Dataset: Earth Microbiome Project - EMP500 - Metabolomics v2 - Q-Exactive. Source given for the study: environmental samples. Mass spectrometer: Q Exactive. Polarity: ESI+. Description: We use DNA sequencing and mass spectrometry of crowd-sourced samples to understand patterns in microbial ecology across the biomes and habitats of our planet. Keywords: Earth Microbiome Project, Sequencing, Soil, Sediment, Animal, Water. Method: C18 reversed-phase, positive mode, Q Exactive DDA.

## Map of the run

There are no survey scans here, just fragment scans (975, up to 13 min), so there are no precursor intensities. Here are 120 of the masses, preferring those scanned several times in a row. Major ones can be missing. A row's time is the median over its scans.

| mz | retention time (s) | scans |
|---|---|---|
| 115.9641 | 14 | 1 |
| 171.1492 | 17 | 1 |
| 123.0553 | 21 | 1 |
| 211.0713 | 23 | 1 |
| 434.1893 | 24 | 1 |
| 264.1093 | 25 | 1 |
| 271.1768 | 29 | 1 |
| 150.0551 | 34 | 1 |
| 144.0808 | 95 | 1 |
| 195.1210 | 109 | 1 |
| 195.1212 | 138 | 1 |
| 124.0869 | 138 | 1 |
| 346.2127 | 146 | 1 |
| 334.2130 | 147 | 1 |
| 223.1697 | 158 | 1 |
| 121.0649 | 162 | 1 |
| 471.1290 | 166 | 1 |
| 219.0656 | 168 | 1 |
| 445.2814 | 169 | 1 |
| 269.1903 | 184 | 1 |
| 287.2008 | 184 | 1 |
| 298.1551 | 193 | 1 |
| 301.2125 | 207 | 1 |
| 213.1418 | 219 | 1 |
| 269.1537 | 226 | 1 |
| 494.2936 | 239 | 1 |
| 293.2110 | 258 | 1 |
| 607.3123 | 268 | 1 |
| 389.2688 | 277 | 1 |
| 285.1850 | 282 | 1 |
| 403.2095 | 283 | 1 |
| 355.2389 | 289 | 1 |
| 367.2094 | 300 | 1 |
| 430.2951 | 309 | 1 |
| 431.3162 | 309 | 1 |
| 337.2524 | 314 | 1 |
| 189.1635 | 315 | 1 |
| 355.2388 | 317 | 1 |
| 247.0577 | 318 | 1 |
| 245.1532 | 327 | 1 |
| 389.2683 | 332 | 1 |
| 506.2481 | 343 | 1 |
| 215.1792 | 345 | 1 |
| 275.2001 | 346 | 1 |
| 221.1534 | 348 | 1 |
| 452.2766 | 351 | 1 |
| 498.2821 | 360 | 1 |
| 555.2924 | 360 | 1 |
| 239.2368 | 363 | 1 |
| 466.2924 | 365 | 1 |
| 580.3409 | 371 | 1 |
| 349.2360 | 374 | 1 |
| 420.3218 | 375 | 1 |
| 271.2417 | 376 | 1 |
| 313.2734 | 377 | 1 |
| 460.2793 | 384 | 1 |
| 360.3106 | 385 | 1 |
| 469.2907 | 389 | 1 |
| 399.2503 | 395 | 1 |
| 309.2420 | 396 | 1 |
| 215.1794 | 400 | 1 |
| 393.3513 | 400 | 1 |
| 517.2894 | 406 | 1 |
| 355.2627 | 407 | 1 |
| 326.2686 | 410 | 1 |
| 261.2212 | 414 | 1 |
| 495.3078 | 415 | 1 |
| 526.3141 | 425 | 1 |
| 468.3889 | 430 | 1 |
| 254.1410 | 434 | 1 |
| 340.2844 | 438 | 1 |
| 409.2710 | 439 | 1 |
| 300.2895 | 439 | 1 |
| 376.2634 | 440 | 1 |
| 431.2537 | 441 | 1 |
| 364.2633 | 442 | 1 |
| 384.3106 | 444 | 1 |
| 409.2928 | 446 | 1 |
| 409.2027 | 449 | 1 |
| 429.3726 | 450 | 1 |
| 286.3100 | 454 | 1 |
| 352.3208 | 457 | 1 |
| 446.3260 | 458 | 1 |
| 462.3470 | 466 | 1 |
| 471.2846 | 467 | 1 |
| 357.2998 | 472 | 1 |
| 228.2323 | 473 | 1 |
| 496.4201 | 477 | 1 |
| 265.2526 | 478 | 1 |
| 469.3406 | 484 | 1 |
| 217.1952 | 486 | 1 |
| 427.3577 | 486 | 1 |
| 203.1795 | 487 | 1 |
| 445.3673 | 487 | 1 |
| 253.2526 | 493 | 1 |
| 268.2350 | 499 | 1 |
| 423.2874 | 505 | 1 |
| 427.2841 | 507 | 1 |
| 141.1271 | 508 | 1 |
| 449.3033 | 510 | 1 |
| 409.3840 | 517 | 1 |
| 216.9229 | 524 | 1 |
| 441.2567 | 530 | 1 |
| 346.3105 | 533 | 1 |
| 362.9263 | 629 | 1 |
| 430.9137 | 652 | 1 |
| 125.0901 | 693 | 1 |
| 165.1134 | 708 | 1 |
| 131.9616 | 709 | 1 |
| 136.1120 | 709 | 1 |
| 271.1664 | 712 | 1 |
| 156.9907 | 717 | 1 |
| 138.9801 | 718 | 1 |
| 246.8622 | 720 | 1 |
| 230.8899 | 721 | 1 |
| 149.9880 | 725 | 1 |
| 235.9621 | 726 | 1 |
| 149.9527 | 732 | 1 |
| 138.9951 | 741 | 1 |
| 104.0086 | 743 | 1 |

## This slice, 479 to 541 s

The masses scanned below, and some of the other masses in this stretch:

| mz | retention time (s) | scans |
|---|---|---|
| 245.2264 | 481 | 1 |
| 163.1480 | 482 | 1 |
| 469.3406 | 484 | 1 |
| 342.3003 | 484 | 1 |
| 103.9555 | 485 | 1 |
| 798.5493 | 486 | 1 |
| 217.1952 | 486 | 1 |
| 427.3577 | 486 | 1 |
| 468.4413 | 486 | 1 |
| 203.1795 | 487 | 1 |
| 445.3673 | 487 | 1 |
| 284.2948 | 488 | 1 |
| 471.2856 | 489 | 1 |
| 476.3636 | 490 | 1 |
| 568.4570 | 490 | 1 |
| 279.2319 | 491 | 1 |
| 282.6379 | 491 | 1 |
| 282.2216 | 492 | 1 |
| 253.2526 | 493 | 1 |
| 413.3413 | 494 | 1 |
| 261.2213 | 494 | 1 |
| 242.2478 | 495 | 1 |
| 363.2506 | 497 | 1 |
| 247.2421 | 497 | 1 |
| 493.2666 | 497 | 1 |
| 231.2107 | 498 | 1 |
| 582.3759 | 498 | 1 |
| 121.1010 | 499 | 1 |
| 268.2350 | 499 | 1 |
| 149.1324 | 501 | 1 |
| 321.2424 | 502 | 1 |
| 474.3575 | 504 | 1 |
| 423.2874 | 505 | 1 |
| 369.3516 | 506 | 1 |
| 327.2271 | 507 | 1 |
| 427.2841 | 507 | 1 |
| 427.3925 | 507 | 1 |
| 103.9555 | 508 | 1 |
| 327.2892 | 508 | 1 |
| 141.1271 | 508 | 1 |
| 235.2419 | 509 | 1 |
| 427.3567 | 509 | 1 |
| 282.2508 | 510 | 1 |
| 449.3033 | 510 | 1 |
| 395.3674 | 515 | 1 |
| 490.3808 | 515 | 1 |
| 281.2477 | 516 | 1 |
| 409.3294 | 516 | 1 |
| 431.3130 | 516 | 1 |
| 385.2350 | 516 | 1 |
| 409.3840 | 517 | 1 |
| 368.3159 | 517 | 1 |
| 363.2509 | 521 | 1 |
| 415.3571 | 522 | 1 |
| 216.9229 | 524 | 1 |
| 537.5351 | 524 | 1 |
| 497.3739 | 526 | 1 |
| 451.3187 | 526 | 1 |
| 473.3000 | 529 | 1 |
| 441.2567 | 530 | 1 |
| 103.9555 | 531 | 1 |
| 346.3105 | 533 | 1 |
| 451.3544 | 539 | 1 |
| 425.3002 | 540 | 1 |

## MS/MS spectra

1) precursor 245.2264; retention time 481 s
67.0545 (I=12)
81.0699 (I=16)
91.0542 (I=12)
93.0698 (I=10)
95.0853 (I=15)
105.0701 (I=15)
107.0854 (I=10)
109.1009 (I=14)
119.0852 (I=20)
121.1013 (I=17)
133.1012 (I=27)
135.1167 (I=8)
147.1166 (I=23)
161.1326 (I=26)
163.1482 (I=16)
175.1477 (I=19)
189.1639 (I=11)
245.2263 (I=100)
Composition C18H29+; not identified further.
Fragment ions: 245.2263: C18H29+ precursor | 189.1639: C14H21+ | 175.1477: C13H19+ | 163.1482: C12H19+ | 161.1326: C12H17+ | 147.1166: C11H15+ | 135.1167: C10H15+ | 133.1012: C10H13+ | 121.1013: C9H13+ | 119.0852: C9H11+ | 109.1009: C8H13+ | 107.0854: C8H11+ | 105.0701: C8H9+ | 95.0853: C7H11+ | 93.0698: C7H9+ | 91.0542: C7H7+ | 81.0699: C6H9+ | 67.0545: C5H7+

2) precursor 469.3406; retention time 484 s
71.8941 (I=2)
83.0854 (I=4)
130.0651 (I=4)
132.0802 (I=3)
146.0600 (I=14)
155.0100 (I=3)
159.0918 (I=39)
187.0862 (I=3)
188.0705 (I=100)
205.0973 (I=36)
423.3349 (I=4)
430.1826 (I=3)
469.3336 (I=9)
Likely formula C29H44N2O3 ([M+H]+, ion C29H45N2O3+). Class: Carboxylic acids and derivatives.
Fragment ions: 205.0973: C11H13N2O2+ | 188.0705: C11H10NO2+ | 159.0918: C10H11N2+ | 146.0600: C9H8NO+ | 130.0651: C9H8N+

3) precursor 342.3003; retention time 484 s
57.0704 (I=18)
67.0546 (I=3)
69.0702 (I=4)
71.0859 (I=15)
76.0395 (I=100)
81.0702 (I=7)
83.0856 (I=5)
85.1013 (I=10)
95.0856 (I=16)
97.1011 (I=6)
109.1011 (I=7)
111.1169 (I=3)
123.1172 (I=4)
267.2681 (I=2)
Level 3: C20H39NO3 | [M+H]+ | N-Stearoylglycine or isomer | CCCCCCCCCCCCCCCCCC(=O)NCC(=O)O The spectrum does not place double bonds or branches.
Fragment ions: 267.2681: C18H35O+ | 123.1172: C9H15+ | 111.1169: C8H15+ | 109.1011: C8H13+ | 97.1011: C7H13+ | 95.0856: C7H11+ | 85.1013: C6H13+ | 83.0856: C6H11+ | 81.0702: C6H9+ | 76.0395: C2H6NO2+ | 71.0859: C5H11+ | 69.0702: C5H9+ | 67.0546: C5H7+ | 57.0704: C4H9+

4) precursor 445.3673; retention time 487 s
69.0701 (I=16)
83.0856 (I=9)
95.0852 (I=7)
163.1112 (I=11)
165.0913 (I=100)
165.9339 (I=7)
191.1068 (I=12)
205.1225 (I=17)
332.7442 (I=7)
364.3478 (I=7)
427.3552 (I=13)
Composition C29H49O3+; not identified further.
Fragment ions: 205.1225: C13H17O2+ | 191.1068: C12H15O2+ | 165.0913: C10H13O2+ | 163.1112: C11H15O+ | 95.0852: C7H11+ | 83.0856: C6H11+ | 69.0701: C5H9+

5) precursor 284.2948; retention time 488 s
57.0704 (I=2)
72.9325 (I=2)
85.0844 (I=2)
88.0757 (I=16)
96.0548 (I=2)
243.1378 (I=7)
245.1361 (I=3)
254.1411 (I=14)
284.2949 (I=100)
Composition C18H38NO+; not identified further. A better scan would help confirm this.

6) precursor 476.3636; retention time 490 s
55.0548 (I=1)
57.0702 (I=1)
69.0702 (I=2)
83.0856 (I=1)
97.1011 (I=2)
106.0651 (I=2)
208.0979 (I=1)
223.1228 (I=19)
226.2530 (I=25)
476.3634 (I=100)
Ranked ion formulas (unconfirmed): C31H46N3O+ 0.82. If right, neutral C31H45N3O, [M+H]+. Assuming C31H46N3O+: fragments: 226.2530 C15H32N+, 223.1228 C15H15N2+, 106.0651 C7H8N+, 97.1011 C7H13+, 69.0702 C5H9+, 57.0702 C4H9+. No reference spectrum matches.

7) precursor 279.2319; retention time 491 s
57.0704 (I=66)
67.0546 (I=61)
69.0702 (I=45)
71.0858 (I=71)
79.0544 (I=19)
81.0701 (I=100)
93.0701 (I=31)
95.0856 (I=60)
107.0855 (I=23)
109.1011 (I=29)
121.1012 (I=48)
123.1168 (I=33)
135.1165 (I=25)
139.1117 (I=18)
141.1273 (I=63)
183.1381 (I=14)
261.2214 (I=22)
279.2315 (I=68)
Composition C18H31O2+; not identified further.
Fragment ions: 279.2315: C18H31O2+ precursor | 261.2214: C18H29O+ | 183.1381: C11H19O2+ | 141.1273: C9H17O+ | 139.1117: C9H15O+ | 135.1165: C10H15+ | 123.1168: C9H15+ | 121.1012: C9H13+ | 109.1011: C8H13+ | 107.0855: C8H11+ | 95.0856: C7H11+ | 93.0701: C7H9+ | 81.0701: C6H9+ | 79.0544: C6H7+ | 71.0858: C5H11+ | 69.0702: C5H9+ | 67.0546: C5H7+ | 57.0704: C4H9+

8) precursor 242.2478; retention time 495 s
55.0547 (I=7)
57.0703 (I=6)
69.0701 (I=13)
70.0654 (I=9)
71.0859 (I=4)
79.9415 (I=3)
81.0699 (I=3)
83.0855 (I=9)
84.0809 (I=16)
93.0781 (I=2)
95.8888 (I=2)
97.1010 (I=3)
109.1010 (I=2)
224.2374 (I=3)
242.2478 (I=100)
Likely formula C15H31NO ([M+H]+, ion C15H32NO+).
Fragment ions: 242.2478: C15H32NO+ precursor | 224.2374: C15H30N+ | 109.1010: C8H13+ | 97.1010: C7H13+ | 84.0809: C5H10N+ | 83.0855: C6H11+ | 81.0699: C6H9+ | 71.0859: C5H11+ | 70.0654: C4H8N+ | 69.0701: C5H9+ | 57.0703: C4H9+ | 55.0547: C4H7+

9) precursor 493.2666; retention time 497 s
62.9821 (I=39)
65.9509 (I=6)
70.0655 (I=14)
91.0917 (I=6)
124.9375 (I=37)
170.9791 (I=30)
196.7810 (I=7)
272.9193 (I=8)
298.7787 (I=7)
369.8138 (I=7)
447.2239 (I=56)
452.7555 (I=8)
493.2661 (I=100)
Precursor loses C2H6O to 447.2239. By mass alone: 70.0655 C4H8N+. No confident formula. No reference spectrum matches.

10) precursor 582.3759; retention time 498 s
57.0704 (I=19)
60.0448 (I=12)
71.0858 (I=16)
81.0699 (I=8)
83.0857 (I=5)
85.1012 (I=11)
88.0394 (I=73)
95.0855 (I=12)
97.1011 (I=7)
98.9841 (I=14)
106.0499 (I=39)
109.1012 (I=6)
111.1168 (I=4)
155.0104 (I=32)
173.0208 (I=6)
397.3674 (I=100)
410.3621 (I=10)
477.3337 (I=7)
A weak lead: LPS 22:0, C28H56NO9P, [M+H]+.
Fragment ions: 477.3337: C25H50O6P+ | 410.3621: C25H48NO3+ | 397.3674: C25H49O3+ | 173.0208: C3H10O6P+ | 155.0104: C3H8O5P+ | 111.1168: C8H15+ | 109.1012: C8H13+ | 106.0499: C3H8NO3+ | 98.9841: H4O4P+ | 97.1011: C7H13+ | 95.0855: C7H11+ | 88.0394: C3H6NO2+ | 85.1012: C6H13+ | 83.0857: C6H11+ | 81.0699: C6H9+ | 71.0858: C5H11+ | 60.0448: C2H6NO+ | 57.0704: C4H9+

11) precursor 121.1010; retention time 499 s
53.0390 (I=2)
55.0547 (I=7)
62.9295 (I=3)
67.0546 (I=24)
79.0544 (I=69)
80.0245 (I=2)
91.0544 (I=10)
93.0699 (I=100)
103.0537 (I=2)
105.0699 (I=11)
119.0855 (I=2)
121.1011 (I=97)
Composition C9H13+; not identified further.
Fragment ions: 121.1011: C9H13+ precursor | 105.0699: C8H9+ | 93.0699: C7H9+ | 91.0544: C7H7+ | 79.0544: C6H7+ | 67.0546: C5H7+ | 55.0547: C4H7+

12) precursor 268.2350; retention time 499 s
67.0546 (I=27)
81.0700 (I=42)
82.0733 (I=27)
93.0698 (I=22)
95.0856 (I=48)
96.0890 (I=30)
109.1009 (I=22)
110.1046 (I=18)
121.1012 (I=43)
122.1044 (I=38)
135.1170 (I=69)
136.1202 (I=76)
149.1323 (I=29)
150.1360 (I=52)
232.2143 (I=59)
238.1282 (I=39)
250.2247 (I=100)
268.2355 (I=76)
Composition C17H31O2+; not identified further. The selected precursor is its M+1 isotope peak.

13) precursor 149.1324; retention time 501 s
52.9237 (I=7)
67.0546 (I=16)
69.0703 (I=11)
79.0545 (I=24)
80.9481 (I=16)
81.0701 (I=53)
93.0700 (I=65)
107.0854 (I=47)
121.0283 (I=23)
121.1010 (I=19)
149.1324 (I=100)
Composition C11H17+; not identified further.
Fragment ions: 149.1324: C11H17+ precursor | 121.1010: C9H13+ | 107.0854: C8H11+ | 93.0700: C7H9+ | 81.0701: C6H9+ | 79.0545: C6H7+ | 69.0703: C5H9+ | 67.0546: C5H7+

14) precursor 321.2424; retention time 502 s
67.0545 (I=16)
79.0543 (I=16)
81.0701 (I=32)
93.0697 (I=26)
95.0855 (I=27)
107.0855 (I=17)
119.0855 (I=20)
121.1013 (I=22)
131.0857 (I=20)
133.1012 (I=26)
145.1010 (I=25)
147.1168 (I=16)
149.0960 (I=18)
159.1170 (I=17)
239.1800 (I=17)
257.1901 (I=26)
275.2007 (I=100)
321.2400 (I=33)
A weak lead: FA 18:4;O ethyl ester, C20H32O3, [M+H]+.
Fragment ions: 321.2400: C20H33O3+ precursor | 275.2007: C18H27O2+ | 257.1901: C18H25O+ | 239.1800: C18H23+ | 159.1170: C12H15+ | 149.0960: C10H13O+ | 147.1168: C11H15+ | 145.1010: C11H13+ | 133.1012: C10H13+ | 131.0857: C10H11+ | 121.1013: C9H13+ | 119.0855: C9H11+ | 107.0855: C8H11+ | 95.0855: C7H11+ | 93.0697: C7H9+ | 81.0701: C6H9+ | 79.0543: C6H7+ | 67.0545: C5H7+

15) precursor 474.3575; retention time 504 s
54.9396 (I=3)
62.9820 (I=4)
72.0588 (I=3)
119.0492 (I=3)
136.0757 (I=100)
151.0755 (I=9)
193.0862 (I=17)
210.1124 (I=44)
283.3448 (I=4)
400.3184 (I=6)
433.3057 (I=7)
Composition C29H48NO4+; not identified further.
Fragment ions: 210.1124: C11H16NO3+ | 193.0862: C11H13O3+ | 151.0755: C9H11O2+ | 136.0757: C8H10NO+

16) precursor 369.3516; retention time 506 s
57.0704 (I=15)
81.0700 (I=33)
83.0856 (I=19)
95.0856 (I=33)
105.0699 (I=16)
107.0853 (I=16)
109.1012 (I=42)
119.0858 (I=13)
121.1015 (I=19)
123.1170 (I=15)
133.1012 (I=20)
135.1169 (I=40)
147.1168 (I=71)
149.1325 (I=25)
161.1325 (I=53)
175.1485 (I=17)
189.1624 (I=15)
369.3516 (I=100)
Composition C27H45+; not identified further. Class: Steroids and steroid derivatives.
Fragment ions: 369.3516: C27H45+ precursor | 175.1485: C13H19+ | 161.1325: C12H17+ | 149.1325: C11H17+ | 147.1168: C11H15+ | 135.1169: C10H15+ | 133.1012: C10H13+ | 123.1170: C9H15+ | 121.1015: C9H13+ | 119.0858: C9H11+ | 109.1012: C8H13+ | 107.0853: C8H11+ | 105.0699: C8H9+ | 95.0856: C7H11+ | 83.0856: C6H11+ | 81.0700: C6H9+ | 57.0704: C4H9+

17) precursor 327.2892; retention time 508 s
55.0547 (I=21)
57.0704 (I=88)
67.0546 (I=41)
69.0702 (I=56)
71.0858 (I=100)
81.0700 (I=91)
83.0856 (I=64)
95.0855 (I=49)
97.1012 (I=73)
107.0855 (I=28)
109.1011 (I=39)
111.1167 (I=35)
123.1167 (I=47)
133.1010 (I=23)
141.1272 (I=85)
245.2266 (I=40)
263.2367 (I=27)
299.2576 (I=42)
Composition C20H39O3+; not identified further.
Fragment ions: 299.2576: C18H35O3+ | 263.2367: C18H31O+ | 245.2266: C18H29+ | 141.1272: C9H17O+ | 133.1010: C10H13+ | 123.1167: C9H15+ | 111.1167: C8H15+ | 109.1011: C8H13+ | 107.0855: C8H11+ | 97.1012: C7H13+ | 95.0855: C7H11+ | 83.0856: C6H11+ | 81.0700: C6H9+ | 71.0858: C5H11+ | 69.0702: C5H9+ | 67.0546: C5H7+ | 57.0704: C4H9+ | 55.0547: C4H7+

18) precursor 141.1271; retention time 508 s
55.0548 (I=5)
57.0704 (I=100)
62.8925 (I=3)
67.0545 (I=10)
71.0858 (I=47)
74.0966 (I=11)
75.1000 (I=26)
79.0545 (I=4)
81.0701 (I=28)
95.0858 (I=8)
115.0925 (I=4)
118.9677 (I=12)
Composition C9H17O+; not identified further.
Fragment ions: 95.0858: C7H11+ | 81.0701: C6H9+ | 79.0545: C6H7+ | 71.0858: C5H11+ | 67.0545: C5H7+ | 57.0704: C4H9+ | 55.0548: C4H7+

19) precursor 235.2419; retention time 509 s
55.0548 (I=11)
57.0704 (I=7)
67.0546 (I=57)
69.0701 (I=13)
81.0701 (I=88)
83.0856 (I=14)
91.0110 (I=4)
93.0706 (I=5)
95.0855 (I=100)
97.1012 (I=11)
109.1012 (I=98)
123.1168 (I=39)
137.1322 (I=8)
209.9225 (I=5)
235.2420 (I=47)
Composition C17H31+; not identified further.
Fragment ions: 235.2420: C17H31+ precursor | 137.1322: C10H17+ | 123.1168: C9H15+ | 109.1012: C8H13+ | 97.1012: C7H13+ | 95.0855: C7H11+ | 93.0706: C7H9+ | 83.0856: C6H11+ | 81.0701: C6H9+ | 69.0701: C5H9+ | 67.0546: C5H7+ | 57.0704: C4H9+ | 55.0548: C4H7+
Structure candidates, most likely first: heptadeca-8,10-dien-7-ol, CCCCCCC=CC=CC(O)CCCCCC as [M+H-H2O]+ (0.07) | heptadeca-9,11-dien-8-ol, CCCCCC=CC=CC(O)CCCCCCC as [M+H-H2O]+ (0.07) | heptadeca-7,9-dien-6-ol, CCCCCCCC=CC=CC(O)CCCCC as [M+H-H2O]+ (0.07) | 3Z,6Z,9Z-Heptadecatriene, CCC=CCC=CCC=CCCCCCCC as [M+H]+ (0.07) | none of these (0.72)

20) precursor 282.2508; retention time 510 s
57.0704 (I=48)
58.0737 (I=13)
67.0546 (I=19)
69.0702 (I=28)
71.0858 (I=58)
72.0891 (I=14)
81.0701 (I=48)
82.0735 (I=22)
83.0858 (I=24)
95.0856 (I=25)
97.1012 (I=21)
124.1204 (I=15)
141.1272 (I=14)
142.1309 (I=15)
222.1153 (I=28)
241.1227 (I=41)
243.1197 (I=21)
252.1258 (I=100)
Tentative composition C18H33O2+. The selected precursor is its M+1 isotope peak.

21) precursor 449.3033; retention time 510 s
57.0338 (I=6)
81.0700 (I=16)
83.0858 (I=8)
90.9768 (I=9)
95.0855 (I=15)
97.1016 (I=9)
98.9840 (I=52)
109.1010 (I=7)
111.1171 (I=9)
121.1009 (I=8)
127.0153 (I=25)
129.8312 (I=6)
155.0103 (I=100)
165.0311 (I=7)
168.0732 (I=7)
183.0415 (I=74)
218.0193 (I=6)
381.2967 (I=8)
A weak lead: LPA O-20:2, C23H45O6P, [M+H]+. A better scan would help confirm this.
Fragment ions: 183.0415: C5H12O5P+ | 165.0311: C5H10O4P+ | 155.0103: C3H8O5P+ | 127.0153: C2H8O4P+ | 121.1009: C9H13+ | 111.1171: C8H15+ | 109.1010: C8H13+ | 98.9840: H4O4P+ | 97.1016: C7H13+ | 95.0855: C7H11+ | 83.0858: C6H11+ | 81.0700: C6H9+ | 57.0338: C3H5O+

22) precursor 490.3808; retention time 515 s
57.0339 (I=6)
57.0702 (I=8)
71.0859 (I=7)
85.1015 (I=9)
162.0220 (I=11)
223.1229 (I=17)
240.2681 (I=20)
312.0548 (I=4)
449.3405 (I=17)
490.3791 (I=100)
By mass alone: 85.1015 C6H13+, 71.0859 C5H11+, 57.0702 C4H9+, 57.0339 C3H5O+. No confident formula. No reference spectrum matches.

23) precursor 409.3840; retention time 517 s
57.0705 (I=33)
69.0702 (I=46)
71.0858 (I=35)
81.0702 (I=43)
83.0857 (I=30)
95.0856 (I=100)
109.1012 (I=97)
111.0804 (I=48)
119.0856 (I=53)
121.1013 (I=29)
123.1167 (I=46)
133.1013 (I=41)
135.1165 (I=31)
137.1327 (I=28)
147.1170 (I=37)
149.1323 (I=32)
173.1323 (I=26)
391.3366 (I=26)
Composition C30H49+; not identified further.
Fragment ions: 173.1323: C13H17+ | 149.1323: C11H17+ | 147.1170: C11H15+ | 137.1327: C10H17+ | 135.1165: C10H15+ | 133.1013: C10H13+ | 123.1167: C9H15+ | 121.1013: C9H13+ | 119.0856: C9H11+ | 109.1012: C8H13+ | 95.0856: C7H11+ | 83.0857: C6H11+ | 81.0702: C6H9+ | 71.0858: C5H11+ | 69.0702: C5H9+ | 57.0705: C4H9+

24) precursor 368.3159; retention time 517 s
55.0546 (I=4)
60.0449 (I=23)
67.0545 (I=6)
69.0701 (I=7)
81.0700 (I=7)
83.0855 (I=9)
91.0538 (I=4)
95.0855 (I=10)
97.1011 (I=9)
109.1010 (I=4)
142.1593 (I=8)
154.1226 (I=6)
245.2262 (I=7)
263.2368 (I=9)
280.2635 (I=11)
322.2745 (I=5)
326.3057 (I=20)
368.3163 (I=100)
Tentative composition C22H42NO3+.
Fragment ions: 368.3163: C22H42NO3+ precursor | 326.3057: C20H40NO2+ | 322.2745: C20H36NO2+ | 280.2635: C18H34NO+ | 263.2368: C18H31O+ | 154.1226: C9H16NO+ | 142.1593: C9H20N+ | 109.1010: C8H13+ | 97.1011: C7H13+ | 95.0855: C7H11+ | 91.0538: C7H7+ | 83.0855: C6H11+ | 81.0700: C6H9+ | 69.0701: C5H9+ | 67.0545: C5H7+ | 60.0449: C2H6NO+ | 55.0546: C4H7+

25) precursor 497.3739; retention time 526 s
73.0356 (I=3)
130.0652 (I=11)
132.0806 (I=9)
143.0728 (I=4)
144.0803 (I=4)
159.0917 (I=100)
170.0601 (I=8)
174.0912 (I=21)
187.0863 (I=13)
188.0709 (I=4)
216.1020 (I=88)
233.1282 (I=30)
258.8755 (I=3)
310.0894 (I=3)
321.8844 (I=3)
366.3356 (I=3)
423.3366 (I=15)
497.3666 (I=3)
Tentatively CCCCCCCCC=CCCCCCCCC(=O)NC(Cc1c[nH]c2ccccc12)C(=O)OCC or a related isomer (C31H48N2O3, [M+H]+).
Fragment ions: 423.3366: C28H43N2O+ | 233.1282: C13H17N2O2+ | 216.1020: C13H14NO2+ | 188.0709: C11H10NO2+ | 187.0863: C11H11N2O+ | 174.0912: C11H12NO+ | 170.0601: C11H8NO+ | 159.0917: C10H11N2+ | 144.0803: C10H10N+ | 132.0806: C9H10N+ | 130.0652: C9H8N+
Structure candidates for C31H48N2O3 [M+H]+, most likely first: CCCCCCCCC=CCCCCCCCC(=O)NC(Cc1c[nH]c2ccccc12)C(=O)OCC (0.42) | none of these (0.58)

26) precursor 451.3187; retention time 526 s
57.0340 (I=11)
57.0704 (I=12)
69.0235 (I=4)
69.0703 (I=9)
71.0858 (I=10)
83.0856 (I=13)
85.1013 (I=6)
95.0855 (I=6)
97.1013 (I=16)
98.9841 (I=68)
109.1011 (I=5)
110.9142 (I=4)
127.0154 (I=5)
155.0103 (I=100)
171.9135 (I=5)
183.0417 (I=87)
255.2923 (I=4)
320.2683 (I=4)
Probably LPA O-20:1, C23H47O6P, as [M+H]+.
Fragment ions: 183.0417: C5H12O5P+ | 155.0103: C3H8O5P+ | 127.0154: C2H8O4P+ | 109.1011: C8H13+ | 98.9841: H4O4P+ | 97.1013: C7H13+ | 95.0855: C7H11+ | 85.1013: C6H13+ | 83.0856: C6H11+ | 71.0858: C5H11+ | 69.0703: C5H9+ | 57.0704: C4H9+ | 57.0340: C3H5O+

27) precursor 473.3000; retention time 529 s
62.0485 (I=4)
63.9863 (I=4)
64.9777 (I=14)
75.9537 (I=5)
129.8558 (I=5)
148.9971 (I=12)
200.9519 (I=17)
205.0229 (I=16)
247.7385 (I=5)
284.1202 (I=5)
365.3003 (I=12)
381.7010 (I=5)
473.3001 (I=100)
Comes out with scan 26, and the two masses fit one molecule, C23H47O6P, as [M+H]+ there and [M+Na]+ here. That would make the ion C23H47NaO6P+.

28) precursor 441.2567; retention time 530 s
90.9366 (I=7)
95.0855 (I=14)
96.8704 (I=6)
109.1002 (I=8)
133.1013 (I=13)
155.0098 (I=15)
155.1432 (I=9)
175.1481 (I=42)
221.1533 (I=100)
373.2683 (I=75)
By mass alone: 155.1432 C10H19O+, 133.1013 C10H13+, 95.0855 C7H11+. Ranked ion formulas (unconfirmed): C26H37N2O2S+ 0.37. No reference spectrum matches.

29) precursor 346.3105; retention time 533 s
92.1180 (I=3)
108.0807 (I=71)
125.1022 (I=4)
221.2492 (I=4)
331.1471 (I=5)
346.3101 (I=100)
Likely formula C23H39NO ([M+H]+, ion C23H40NO+).
Fragment ions: 346.3101: C23H40NO+ precursor | 108.0807: C7H10N+
Structure candidates for C23H39NO [M+H]+, most likely first: N-(4-methylphenyl)hexadecanamide, CCCCCCCCCCCCCCCC(=O)Nc1ccc(C)cc1 (0.40) | N-(2-methylphenyl)hexadecanamide, CCCCCCCCCCCCCCCC(=O)Nc1ccccc1C (0.06) | N-(3-methylphenyl)hexadecanamide, CCCCCCCCCCCCCCCC(=O)Nc1cccc(C)c1 (0.04) | none of these (0.50)

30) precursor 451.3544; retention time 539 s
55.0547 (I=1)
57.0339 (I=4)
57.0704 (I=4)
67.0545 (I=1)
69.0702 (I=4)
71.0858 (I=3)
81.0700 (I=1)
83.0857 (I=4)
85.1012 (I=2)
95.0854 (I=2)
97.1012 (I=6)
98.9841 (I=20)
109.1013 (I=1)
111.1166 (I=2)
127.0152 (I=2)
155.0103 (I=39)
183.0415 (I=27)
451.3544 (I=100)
Likely formula C29H48O2 ([M+Na]+, ion C29H48NaO2+). Another ion of the same compound would help confirm this.
Fragment ions: 451.3544: C29H48NaO2+ precursor | 183.0415: C10H8NaO2+ | 127.0152: C7H4NaO+ | 111.1166: C8H15+ | 97.1012: C7H13+ | 95.0854: C7H11+ | 85.1012: C6H13+ | 83.0857: C6H11+ | 71.0858: C5H11+ | 69.0702: C5H9+ | 57.0704: C4H9+ | 57.0339: C3H5O+

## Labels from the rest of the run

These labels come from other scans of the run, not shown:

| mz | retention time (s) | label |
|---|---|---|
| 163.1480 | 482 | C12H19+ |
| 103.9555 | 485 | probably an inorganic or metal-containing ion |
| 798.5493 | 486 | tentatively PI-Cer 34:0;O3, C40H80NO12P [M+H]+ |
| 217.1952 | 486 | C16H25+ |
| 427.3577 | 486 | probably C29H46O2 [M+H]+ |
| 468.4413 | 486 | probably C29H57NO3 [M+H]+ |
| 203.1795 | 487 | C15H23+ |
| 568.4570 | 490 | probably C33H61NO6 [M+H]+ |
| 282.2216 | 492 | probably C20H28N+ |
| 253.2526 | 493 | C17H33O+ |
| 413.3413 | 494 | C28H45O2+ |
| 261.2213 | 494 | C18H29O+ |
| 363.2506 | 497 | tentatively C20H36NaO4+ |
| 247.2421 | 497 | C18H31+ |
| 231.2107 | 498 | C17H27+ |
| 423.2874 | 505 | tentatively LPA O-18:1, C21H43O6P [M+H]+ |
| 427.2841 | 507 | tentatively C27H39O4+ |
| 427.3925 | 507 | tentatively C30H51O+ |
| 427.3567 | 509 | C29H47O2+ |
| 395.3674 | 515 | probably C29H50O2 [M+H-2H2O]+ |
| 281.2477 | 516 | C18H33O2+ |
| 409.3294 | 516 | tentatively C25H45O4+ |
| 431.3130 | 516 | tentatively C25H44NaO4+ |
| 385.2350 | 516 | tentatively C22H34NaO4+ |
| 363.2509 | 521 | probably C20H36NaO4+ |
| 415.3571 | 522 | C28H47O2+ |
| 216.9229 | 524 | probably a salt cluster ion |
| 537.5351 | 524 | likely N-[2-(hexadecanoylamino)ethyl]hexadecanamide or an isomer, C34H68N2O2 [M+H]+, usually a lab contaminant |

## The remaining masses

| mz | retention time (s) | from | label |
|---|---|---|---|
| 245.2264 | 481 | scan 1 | C18H29+ |
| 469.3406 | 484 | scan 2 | probably C29H44N2O3 [M+H]+ |
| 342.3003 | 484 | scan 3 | tentatively N-Stearoylglycine or an isomer, C20H39NO3 [M+H]+ |
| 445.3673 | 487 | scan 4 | C29H49O3+ |
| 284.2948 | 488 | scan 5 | probably C18H38NO+ |
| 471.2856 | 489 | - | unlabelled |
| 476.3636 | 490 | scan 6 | unlabelled |
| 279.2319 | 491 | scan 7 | C18H31O2+ |
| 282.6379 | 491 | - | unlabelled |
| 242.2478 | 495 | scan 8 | probably C15H31NO [M+H]+ |
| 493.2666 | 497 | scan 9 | unlabelled |
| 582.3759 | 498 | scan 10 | tentatively LPS 22:0, C28H56NO9P [M+H]+ |
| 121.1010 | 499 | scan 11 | C9H13+ |
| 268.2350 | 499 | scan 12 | perhaps an isotope peak of C17H31O2+ |
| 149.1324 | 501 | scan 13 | C11H17+ |
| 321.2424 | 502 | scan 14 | tentatively FA 18:4;O ethyl ester, C20H32O3 [M+H]+ |
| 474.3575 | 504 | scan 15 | C29H48NO4+ |
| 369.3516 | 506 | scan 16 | C27H45+ |
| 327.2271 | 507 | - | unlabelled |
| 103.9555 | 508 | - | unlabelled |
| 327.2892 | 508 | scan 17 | C20H39O3+ |
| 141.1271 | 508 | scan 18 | C9H17O+ |
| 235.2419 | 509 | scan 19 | C17H31+ |
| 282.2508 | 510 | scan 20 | perhaps an isotope peak of C18H33O2+ |
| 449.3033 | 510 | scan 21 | tentatively LPA O-20:2, C23H45O6P [M+H]+ |
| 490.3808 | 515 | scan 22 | unlabelled |
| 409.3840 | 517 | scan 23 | C30H49+ |
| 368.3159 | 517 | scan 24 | tentatively C22H42NO3+ |
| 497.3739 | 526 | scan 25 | tentatively CCCCCCCCC=CCCCCCCCC(=O)NC(Cc1c[nH]c2ccccc12)C(=O)OCC or an isomer, C31H48N2O3 [M+H]+ |
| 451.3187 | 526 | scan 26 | likely LPA O-20:1, C23H47O6P [M+H]+ |
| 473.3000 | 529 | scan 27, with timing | probably [M+Na]+ of the molecule that gives 451.3187 (likely LPA O-20:1) |
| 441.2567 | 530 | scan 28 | unlabelled |
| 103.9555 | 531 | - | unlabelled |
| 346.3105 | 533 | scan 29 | probably C23H39NO [M+H]+ |
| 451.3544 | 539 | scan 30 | probably C29H48O2 [M+Na]+ |
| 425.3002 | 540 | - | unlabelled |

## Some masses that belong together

- At 526 s, 2 masses probably come from one molecule, likely LPA O-20:1 (C23H47O6P): 451.3187 [M+H]+ and 473.3000 [M+Na]+.